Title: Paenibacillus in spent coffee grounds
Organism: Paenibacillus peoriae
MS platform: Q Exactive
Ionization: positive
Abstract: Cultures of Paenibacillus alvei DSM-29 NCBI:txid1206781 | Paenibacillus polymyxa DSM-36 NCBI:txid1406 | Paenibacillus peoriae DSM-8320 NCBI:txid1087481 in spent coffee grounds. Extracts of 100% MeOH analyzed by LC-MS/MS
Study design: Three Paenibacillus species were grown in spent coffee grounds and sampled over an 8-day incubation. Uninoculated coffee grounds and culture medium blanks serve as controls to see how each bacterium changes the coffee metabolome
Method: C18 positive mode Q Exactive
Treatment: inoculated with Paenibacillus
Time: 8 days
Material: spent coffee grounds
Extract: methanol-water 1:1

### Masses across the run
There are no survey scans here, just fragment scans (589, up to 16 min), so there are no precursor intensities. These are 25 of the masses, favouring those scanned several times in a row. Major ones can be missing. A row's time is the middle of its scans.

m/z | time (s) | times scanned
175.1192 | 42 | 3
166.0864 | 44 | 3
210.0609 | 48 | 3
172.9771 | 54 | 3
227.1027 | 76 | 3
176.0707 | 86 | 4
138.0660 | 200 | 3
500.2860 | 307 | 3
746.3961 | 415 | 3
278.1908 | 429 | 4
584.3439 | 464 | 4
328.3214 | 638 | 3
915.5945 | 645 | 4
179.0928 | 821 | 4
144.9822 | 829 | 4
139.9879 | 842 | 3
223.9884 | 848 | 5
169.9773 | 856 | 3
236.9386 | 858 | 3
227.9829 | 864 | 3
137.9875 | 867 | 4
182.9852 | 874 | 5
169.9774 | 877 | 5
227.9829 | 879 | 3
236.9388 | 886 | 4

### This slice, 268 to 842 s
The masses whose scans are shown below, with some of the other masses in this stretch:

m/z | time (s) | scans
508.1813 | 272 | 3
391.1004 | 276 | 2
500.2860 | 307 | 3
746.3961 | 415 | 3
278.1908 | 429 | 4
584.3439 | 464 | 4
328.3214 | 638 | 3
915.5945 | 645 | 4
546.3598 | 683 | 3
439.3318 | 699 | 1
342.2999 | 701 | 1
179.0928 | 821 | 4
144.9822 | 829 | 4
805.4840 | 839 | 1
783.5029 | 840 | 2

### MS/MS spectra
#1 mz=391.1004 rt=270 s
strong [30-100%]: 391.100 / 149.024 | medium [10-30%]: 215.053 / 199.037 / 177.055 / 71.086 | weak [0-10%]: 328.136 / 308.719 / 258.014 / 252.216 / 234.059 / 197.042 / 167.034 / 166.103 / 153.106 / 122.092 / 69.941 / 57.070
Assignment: [M+Na]+ of C17H20O9; best candidate, uncertain: 3-O-Feruloylquinic acid, COc1cc(C=CC(=O)OC2CC(O)(C(=O)O)CC(O)C2O)ccc1O. (p = 0.69). Class: Organooxygen compounds.
Chance of each structure for C17H20O9 [M+Na]+:
3-O-Feruloylquinic acid, COc1cc(C=CC(=O)OC2CC(O)(C(=O)O)CC(O)C2O)ccc1O 0.69
4-Feruloylquinic acid, COc1cc(C=CC(=O)OC2C(O)CC(O)(C(=O)O)CC2O)ccc1O 0.12
COc1ccc(C=CC(=O)OC2C(O)CC(O)(C(=O)O)CC2O)cc1O 0.03
something else 0.16
Peaks:
57.070 C4H9+
71.086 C5H11+
149.024 C8H5O3+
167.034 C8H7O4+
177.055 C10H9O3+
197.042 C7H10NaO5+
199.037 C10H8NaO3+
215.053 C7H12NaO6+
391.100 C17H20NaO9+ (precursor)

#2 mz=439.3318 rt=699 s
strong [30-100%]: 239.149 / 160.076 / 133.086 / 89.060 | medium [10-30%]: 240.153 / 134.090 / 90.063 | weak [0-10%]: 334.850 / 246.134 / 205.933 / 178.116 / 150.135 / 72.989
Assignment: Tentative composition C28H43N2O2+. (p = 0.56).
Peaks:
160.076 C10H10NO+

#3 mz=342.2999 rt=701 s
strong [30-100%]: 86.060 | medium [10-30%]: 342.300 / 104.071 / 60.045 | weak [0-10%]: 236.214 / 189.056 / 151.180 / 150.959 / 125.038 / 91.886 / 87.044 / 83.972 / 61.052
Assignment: Tentatively GABA-C16:0, CCCCCCCCCCCCCCCC(=O)NCCCC(=O)O or a related isomer (C20H39NO3, [M+H]+). (p = 0.66).
Peaks:
60.045 C2H6NO+
86.060 C4H8NO+
87.044 C4H7O2+
104.071 C4H10NO2+
342.300 C20H40NO3+ (precursor)

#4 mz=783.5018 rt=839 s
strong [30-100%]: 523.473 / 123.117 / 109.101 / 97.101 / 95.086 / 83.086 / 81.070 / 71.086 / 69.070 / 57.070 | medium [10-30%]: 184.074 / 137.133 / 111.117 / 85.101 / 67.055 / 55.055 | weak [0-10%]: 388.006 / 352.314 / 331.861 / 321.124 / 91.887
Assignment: [M+H]+ of PI 30:0, C39H75O13P. (p = 0.92).
Peaks:
55.055 C4H7+
57.070 C4H9+
67.055 C5H7+
69.070 C5H9+
71.086 C5H11+
81.070 C6H9+
83.086 C6H11+
85.101 C6H13+
95.086 C7H11+
97.101 C7H13+
109.101 C8H13+
111.117 C8H15+
123.117 C9H15+
137.133 C10H17+
523.473 C33H63O4+

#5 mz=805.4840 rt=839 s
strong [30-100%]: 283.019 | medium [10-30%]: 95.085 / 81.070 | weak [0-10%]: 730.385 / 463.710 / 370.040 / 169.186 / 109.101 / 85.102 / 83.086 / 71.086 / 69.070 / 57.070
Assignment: Comes out with scan 4, and together they fit one molecule, C39H75O13P, as [M+H]+ there and [M+Na]+ here. Likely the lipid PI 30:0 (C39H75O13P, [M+Na]+). (p = 0.78).
Peaks:
57.070 C4H9+
69.070 C5H9+
71.086 C5H11+
81.070 C6H9+
83.086 C6H11+
85.102 C6H13+
95.085 C7H11+
109.101 C8H13+
283.019 C6H13NaO9P+

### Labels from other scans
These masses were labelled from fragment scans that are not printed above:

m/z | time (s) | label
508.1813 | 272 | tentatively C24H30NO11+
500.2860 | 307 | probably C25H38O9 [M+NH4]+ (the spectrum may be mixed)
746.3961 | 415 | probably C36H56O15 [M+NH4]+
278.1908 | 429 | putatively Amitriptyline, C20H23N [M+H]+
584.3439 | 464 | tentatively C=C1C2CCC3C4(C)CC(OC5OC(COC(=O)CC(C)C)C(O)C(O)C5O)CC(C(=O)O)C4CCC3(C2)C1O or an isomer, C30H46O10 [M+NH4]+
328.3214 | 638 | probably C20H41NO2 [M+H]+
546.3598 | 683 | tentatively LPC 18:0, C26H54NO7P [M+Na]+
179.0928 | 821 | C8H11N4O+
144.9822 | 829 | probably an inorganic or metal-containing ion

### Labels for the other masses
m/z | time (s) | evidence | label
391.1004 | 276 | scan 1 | tentatively 3-O-Feruloylquinic acid, C17H20O9 [M+Na]+
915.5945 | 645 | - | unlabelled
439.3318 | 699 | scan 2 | tentatively C28H43N2O2+
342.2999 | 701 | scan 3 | tentatively GABA-C16:0 or an isomer, C20H39NO3 [M+H]+
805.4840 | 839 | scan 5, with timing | probably [M+Na]+ of the molecule that gives 783.5029 (PI 30:0)
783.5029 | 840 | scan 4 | PI 30:0, C39H75O13P [M+H]+

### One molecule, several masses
- At 840 s, 2 masses probably come from one molecule, PI 30:0 (C39H75O13P): 783.5029 [M+H]+ and 805.4840 [M+Na]+.